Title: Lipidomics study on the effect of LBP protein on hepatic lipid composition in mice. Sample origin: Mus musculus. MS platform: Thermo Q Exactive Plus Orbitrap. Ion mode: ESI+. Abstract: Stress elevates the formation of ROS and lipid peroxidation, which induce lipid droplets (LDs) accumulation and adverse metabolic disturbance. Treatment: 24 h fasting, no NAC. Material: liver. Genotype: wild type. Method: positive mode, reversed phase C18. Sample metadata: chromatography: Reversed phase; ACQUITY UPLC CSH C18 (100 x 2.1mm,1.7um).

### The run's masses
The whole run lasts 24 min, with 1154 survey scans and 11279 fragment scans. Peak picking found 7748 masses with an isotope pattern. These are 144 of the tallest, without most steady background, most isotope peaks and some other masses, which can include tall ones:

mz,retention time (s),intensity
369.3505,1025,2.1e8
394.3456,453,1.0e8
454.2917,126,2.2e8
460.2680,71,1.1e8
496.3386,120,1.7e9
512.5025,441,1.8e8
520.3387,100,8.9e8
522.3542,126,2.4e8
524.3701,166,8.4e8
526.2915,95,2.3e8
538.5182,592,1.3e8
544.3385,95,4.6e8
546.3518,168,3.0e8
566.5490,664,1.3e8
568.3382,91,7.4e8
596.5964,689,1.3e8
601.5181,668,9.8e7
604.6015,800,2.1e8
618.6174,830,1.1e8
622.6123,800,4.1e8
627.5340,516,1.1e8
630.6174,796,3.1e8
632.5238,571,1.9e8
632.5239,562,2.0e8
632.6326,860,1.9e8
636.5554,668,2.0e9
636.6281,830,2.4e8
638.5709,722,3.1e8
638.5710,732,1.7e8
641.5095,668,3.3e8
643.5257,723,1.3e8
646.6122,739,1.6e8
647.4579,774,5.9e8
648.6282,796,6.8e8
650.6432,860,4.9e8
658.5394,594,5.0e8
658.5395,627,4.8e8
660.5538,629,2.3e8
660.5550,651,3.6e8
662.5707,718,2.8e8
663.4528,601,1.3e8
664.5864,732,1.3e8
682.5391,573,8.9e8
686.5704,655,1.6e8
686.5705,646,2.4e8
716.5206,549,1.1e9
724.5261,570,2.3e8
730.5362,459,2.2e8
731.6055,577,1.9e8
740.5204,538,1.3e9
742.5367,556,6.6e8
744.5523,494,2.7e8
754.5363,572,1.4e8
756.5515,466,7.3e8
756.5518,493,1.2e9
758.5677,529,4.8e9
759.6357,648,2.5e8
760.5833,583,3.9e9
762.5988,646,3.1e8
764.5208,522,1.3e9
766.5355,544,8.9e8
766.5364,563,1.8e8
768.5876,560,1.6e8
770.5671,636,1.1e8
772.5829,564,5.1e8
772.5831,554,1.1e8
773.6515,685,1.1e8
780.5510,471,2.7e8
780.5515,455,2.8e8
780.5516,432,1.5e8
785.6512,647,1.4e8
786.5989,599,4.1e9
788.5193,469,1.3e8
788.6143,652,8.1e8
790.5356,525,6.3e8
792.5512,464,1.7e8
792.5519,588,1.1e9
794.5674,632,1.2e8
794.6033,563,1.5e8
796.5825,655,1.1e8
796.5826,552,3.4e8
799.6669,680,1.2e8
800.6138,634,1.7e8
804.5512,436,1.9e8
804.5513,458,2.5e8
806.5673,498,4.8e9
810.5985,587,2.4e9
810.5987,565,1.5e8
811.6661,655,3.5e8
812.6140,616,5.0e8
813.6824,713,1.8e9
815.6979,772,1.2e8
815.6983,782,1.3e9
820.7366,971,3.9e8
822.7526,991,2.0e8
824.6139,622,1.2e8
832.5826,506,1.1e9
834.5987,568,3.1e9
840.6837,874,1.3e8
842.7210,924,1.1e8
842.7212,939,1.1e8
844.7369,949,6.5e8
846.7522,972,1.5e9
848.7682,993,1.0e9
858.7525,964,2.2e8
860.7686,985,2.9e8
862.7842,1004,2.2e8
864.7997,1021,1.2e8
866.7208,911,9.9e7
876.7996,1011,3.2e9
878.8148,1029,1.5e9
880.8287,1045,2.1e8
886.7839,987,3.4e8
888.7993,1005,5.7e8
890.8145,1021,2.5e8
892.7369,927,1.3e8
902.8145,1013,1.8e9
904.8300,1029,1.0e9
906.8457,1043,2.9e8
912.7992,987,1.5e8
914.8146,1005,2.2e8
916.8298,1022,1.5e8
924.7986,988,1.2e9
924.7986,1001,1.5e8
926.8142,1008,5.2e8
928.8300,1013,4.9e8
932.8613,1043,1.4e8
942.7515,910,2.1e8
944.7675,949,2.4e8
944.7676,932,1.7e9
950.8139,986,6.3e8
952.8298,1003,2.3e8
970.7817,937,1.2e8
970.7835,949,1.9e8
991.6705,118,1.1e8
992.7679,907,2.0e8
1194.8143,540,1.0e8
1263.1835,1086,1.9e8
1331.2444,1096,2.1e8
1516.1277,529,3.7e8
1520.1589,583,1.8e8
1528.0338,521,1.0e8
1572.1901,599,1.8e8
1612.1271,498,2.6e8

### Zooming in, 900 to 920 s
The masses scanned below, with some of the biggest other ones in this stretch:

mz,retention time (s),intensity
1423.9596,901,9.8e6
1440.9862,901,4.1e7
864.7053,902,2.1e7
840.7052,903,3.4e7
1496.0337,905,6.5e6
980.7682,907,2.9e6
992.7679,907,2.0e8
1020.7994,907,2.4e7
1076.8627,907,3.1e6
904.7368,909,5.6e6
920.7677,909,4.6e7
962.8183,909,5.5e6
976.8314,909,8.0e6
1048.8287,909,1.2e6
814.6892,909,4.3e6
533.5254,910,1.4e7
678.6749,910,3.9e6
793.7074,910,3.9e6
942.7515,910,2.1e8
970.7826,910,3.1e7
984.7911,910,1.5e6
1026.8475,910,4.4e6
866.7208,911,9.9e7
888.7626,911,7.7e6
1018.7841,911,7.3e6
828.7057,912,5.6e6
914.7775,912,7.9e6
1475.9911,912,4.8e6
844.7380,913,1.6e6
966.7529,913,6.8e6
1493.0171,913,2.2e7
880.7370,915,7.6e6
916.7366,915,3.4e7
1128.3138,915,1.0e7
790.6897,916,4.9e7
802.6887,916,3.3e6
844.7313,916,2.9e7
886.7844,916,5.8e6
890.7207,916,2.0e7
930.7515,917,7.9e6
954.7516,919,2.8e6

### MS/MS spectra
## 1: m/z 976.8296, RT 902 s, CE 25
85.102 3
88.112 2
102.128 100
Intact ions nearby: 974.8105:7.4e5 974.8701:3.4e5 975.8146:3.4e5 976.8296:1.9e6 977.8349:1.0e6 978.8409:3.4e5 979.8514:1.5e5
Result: Ion formula probably C63H110NO6+.

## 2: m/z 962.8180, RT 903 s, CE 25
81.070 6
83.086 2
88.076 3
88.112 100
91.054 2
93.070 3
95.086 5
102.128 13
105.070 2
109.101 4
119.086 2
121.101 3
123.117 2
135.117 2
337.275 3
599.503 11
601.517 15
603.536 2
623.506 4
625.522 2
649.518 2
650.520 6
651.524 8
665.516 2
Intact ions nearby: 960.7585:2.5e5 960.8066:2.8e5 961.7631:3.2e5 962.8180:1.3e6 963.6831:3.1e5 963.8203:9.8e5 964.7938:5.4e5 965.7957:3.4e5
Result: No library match. Formula: undetermined. Low-mass fragments fit 102.128 C6H16N+, 95.086 C7H11+, 88.112 C5H14N+, 81.070 C6H9+.

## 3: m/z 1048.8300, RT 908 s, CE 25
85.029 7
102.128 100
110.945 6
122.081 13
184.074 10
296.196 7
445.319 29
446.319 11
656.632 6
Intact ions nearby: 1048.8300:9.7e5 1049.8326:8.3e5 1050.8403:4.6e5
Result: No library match. Formula: undetermined. Low-mass fragments fit 122.081 C4H12NO3+, 102.128 C6H16N+, 85.029 C4H5O2+.

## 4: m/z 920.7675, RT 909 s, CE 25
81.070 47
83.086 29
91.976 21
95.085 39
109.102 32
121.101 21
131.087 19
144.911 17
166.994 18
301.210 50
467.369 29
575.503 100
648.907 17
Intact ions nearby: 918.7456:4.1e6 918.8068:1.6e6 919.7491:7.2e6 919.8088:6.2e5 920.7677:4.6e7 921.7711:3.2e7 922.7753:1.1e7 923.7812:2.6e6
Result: Ion formula probably C59H102NO6+.
Peak assignments: 575.503: C37H67O4+; 467.369: C35H47+; 131.087: C10H11+; 121.101: C9H13+; 109.102: C8H13+; 95.085: C7H11+; 83.086: C6H11+; 81.070: C6H9+

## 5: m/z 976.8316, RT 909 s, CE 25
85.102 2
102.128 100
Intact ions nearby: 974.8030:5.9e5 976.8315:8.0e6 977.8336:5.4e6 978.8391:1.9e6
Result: Ion formula C63H110NO6+; adduct and structure open. Likely class: Glycerolipids.

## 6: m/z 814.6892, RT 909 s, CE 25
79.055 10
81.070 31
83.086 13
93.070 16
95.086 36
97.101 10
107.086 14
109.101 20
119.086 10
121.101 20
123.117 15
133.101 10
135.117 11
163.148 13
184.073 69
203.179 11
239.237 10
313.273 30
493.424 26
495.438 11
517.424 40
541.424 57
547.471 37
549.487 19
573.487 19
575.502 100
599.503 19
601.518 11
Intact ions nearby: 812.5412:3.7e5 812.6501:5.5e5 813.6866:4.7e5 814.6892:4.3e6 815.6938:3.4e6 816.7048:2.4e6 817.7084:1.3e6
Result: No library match. Formula: undetermined. Low-mass fragments fit 163.148 C12H19+, 135.117 C10H15+, 133.101 C10H13+, 123.117 C9H15+, 121.101 C9H13+, 119.086 C9H11+, 109.101 C8H13+, 107.086 C8H11+, 97.101 C7H13+, 95.086 C7H11+, 93.070 C7H9+, 83.086 C6H11+, 81.070 C6H9+, 79.055 C6H7+.

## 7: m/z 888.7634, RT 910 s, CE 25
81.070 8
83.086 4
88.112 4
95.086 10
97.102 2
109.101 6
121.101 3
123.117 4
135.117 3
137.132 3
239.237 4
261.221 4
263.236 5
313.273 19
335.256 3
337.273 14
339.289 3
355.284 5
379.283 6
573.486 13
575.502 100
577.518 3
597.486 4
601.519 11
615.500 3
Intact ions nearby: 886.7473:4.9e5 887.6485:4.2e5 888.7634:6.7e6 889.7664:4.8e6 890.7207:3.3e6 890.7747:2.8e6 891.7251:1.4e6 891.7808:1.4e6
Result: C55H102NO7+; most likely C55H98O7 as [M+NH4]+. No structure assigned.
Peak assignments: 601.519: C39H69O4+; 575.502: C37H67O4+; 573.486: C37H65O4+; 355.284: C21H39O4+; 313.273: C19H37O3+; 263.236: C18H31O+; 239.237: C16H31O+; 123.117: C9H15+; 109.101: C8H13+; 95.086: C7H11+; 83.086: C6H11+; 81.070: C6H9+

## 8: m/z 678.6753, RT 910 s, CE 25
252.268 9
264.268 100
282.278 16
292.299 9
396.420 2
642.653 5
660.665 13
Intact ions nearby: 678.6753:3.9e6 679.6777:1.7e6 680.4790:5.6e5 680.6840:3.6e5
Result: Cer 18:1;O2/26:0, C44H87NO3, [M+H]+; ceramide by its class-specific fragments.
Peak assignments: 660.665: C44H86NO2+; 642.653: C44H84NO+; 292.299: C20H38N+; 282.278: C18H36NO+; 264.268: C18H34N+; 252.268: C17H34N+

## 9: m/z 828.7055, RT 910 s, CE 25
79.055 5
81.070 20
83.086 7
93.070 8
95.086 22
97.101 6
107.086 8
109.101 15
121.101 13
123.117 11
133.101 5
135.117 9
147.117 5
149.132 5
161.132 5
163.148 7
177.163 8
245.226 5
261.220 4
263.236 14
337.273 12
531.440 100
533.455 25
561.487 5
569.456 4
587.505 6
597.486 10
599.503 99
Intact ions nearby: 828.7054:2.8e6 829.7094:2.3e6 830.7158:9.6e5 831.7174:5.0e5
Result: Level 3: TG 49:5 | C52H90O6 | [M+NH4]+. Only the total of carbons and double bonds is known.
Peak assignments: 599.503: C39H67O4+; 597.486: C39H65O4+; 587.505: C38H67O4+; 569.456: C37H61O4+; 561.487: C36H65O4+; 533.455: C34H61O4+; 531.440: C34H59O4+; 337.273: C21H37O3+; 263.236: C18H31O+; 245.226: C18H29+; 177.163: C13H21+; 163.148: C12H19+; 161.132: C12H17+; 149.132: C11H17+; 147.117: C11H15+; 135.117: C10H15+; 133.101: C10H13+; 123.117: C9H15+; 121.101: C9H13+; 109.101: C8H13+; 107.086: C8H11+; 97.101: C7H13+; 95.086: C7H11+; 93.070: C7H9+; 83.086: C6H11+; 81.070: C6H9+; 79.055: C6H7+

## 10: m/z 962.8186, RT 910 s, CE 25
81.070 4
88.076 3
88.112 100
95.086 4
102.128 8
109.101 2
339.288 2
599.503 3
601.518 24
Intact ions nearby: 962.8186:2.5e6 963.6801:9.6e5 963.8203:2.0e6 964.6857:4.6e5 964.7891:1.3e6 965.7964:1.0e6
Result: Ion formula probably C62H108NO6+. A better scan would help confirm this.
Peak assignments: 601.518: C39H69O4+

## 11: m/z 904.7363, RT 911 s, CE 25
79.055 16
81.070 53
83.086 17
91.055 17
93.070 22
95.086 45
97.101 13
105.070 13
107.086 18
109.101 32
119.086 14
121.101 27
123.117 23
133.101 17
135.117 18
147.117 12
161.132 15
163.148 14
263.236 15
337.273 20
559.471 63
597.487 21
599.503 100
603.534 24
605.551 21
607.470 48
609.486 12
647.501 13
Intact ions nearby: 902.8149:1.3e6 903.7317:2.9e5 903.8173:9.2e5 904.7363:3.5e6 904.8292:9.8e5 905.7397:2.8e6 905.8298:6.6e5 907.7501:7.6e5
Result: triacylglycerol; TG 55:9; C58H94O6; [M+NH4]+.
Peak assignments: 647.501: C43H67O4+; 609.486: C40H65O4+; 607.470: C40H63O4+; 605.551: C39H73O4+; 603.534: C39H71O4+; 599.503: C39H67O4+; 597.487: C39H65O4+; 559.471: C36H63O4+; 263.236: C18H31O+; 163.148: C12H19+; 161.132: C12H17+; 147.117: C11H15+; 135.117: C10H15+; 133.101: C10H13+; 123.117: C9H15+; 121.101: C9H13+; 119.086: C9H11+; 109.101: C8H13+; 107.086: C8H11+; 105.070: C8H9+; 97.101: C7H13+; 95.086: C7H11+; 93.070: C7H9+; 91.055: C7H7+; 83.086: C6H11+; 81.070: C6H9+; 79.055: C6H7+

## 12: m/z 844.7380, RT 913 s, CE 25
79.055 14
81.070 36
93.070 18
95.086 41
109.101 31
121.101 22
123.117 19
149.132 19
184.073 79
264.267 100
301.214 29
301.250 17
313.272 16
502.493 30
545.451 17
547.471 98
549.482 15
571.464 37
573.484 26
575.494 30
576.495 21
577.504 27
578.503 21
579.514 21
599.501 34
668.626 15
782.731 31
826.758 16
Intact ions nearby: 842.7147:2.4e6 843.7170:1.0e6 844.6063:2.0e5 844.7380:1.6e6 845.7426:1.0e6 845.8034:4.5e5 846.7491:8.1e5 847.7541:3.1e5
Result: Precursor ion composition C53H98NO6+; no structure assigned.
Peak assignments: 575.494: C36H65NO4+•; 547.471: C35H63O4+; 149.132: C11H17+; 123.117: C9H15+; 121.101: C9H13+; 109.101: C8H13+; 95.086: C7H11+; 93.070: C7H9+; 81.070: C6H9+; 79.055: C6H7+

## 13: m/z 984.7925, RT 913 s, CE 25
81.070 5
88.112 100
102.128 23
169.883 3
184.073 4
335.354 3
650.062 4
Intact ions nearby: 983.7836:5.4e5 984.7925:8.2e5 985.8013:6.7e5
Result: Ion formula probably C64H104NO6+. The selected precursor is its M+2 isotope peak.

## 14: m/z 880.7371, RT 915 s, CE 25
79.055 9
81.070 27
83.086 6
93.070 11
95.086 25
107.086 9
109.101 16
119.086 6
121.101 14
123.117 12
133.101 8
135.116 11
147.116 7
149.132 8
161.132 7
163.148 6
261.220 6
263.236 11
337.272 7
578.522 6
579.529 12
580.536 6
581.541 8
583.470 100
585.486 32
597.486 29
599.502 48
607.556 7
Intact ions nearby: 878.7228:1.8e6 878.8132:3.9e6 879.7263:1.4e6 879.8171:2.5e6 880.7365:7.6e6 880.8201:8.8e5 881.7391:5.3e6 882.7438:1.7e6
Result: triacylglycerol; TG 53:7; C56H94O6; [M+NH4]+.
Peak assignments: 599.502: C39H67O4+; 597.486: C39H65O4+; 585.486: C38H65O4+; 583.470: C38H63O4+; 163.148: C12H19+; 161.132: C12H17+; 149.132: C11H17+; 147.116: C11H15+; 135.116: C10H15+; 133.101: C10H13+; 123.117: C9H15+; 121.101: C9H13+; 119.086: C9H11+; 109.101: C8H13+; 107.086: C8H11+; 95.086: C7H11+; 93.070: C7H9+; 83.086: C6H11+; 81.070: C6H9+; 79.055: C6H7+

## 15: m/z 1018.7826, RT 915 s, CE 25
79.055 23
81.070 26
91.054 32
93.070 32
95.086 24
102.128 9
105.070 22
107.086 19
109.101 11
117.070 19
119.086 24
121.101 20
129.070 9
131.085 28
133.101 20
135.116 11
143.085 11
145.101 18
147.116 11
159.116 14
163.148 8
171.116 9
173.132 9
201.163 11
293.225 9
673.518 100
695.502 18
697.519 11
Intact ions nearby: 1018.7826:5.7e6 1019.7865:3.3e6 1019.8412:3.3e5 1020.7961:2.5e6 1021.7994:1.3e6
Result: Ion formula C67H104NO6+; adduct and structure open.
Peak assignments: 697.519: C47H69O4+; 695.502: C47H67O4+; 673.518: C45H69O4+; 173.132: C13H17+; 171.116: C13H15+; 163.148: C12H19+; 159.116: C12H15+; 147.116: C11H15+; 145.101: C11H13+; 143.085: C11H11+; 135.116: C10H15+; 133.101: C10H13+; 131.085: C10H11+; 129.070: C10H9+; 121.101: C9H13+; 119.086: C9H11+; 117.070: C9H9+; 109.101: C8H13+; 107.086: C8H11+; 105.070: C8H9+; 95.086: C7H11+; 93.070: C7H9+; 91.054: C7H7+; 81.070: C6H9+; 79.055: C6H7+

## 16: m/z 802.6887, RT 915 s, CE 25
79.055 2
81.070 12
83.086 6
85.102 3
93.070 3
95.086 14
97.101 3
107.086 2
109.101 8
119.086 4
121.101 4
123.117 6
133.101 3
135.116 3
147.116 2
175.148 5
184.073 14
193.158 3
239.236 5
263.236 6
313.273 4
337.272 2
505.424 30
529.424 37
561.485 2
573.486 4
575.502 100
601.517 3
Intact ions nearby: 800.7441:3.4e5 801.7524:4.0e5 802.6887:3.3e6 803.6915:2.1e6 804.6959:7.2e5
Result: triacylglycerol; TG 47:4; C50H88O6; [M+NH4]+.
Peak assignments: 529.424: C34H57O4+; 505.424: C32H57O4+; 313.273: C19H37O3+; 239.236: C16H31O+; 175.148: C13H19+; 123.117: C9H15+; 109.101: C8H13+; 95.086: C7H11+; 83.086: C6H11+; 81.070: C6H9+

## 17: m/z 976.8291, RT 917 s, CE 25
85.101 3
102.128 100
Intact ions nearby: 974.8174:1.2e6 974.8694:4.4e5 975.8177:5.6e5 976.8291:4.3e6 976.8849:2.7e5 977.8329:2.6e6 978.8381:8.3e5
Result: Ion formula probably C63H110NO6+.

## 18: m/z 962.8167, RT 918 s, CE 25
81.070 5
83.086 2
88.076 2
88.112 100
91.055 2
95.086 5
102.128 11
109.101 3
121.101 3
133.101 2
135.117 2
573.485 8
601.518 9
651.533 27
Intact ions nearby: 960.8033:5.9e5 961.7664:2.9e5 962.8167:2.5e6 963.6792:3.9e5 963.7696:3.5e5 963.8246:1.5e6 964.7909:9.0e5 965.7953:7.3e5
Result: Ion formula probably C62H108NO6+. A better scan would help confirm this.
Peak assignments: 651.533: C43H71O4+; 601.518: C39H69O4+; 95.086: C7H11+; 81.070: C6H9+

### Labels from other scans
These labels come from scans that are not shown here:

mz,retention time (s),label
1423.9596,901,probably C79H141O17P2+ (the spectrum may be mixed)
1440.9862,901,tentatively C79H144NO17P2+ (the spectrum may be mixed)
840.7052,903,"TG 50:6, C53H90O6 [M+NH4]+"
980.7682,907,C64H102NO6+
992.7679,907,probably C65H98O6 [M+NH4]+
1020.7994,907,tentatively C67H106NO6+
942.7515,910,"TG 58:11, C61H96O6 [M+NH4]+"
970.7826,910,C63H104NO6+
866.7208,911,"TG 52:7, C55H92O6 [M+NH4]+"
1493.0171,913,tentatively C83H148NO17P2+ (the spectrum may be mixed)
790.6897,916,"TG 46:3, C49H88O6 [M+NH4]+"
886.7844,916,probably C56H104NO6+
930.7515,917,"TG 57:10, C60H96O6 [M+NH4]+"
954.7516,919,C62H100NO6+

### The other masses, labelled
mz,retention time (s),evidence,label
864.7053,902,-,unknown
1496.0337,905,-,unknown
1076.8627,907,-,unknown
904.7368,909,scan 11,"TG 55:9, C58H94O6 [M+NH4]+"
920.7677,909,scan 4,tentatively C59H102NO6+
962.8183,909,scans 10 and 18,tentatively C62H108NO6+
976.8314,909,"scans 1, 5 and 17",tentatively C63H110NO6+
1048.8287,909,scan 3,unknown
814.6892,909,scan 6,unknown
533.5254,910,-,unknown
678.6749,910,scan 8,"Cer 18:1;O2/26:0, C44H87NO3 [M+H]+"
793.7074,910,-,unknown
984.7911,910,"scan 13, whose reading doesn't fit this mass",unknown
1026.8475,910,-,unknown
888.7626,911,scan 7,probably C55H98O7 [M+NH4]+
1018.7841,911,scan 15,C67H104NO6+
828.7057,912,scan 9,"TG 49:5, C52H90O6 [M+NH4]+"
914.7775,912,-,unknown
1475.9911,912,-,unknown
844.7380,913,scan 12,C53H98NO6+
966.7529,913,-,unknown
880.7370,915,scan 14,"TG 53:7, C56H94O6 [M+NH4]+"
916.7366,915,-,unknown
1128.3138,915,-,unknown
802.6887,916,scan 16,"TG 47:4, C50H88O6 [M+NH4]+"
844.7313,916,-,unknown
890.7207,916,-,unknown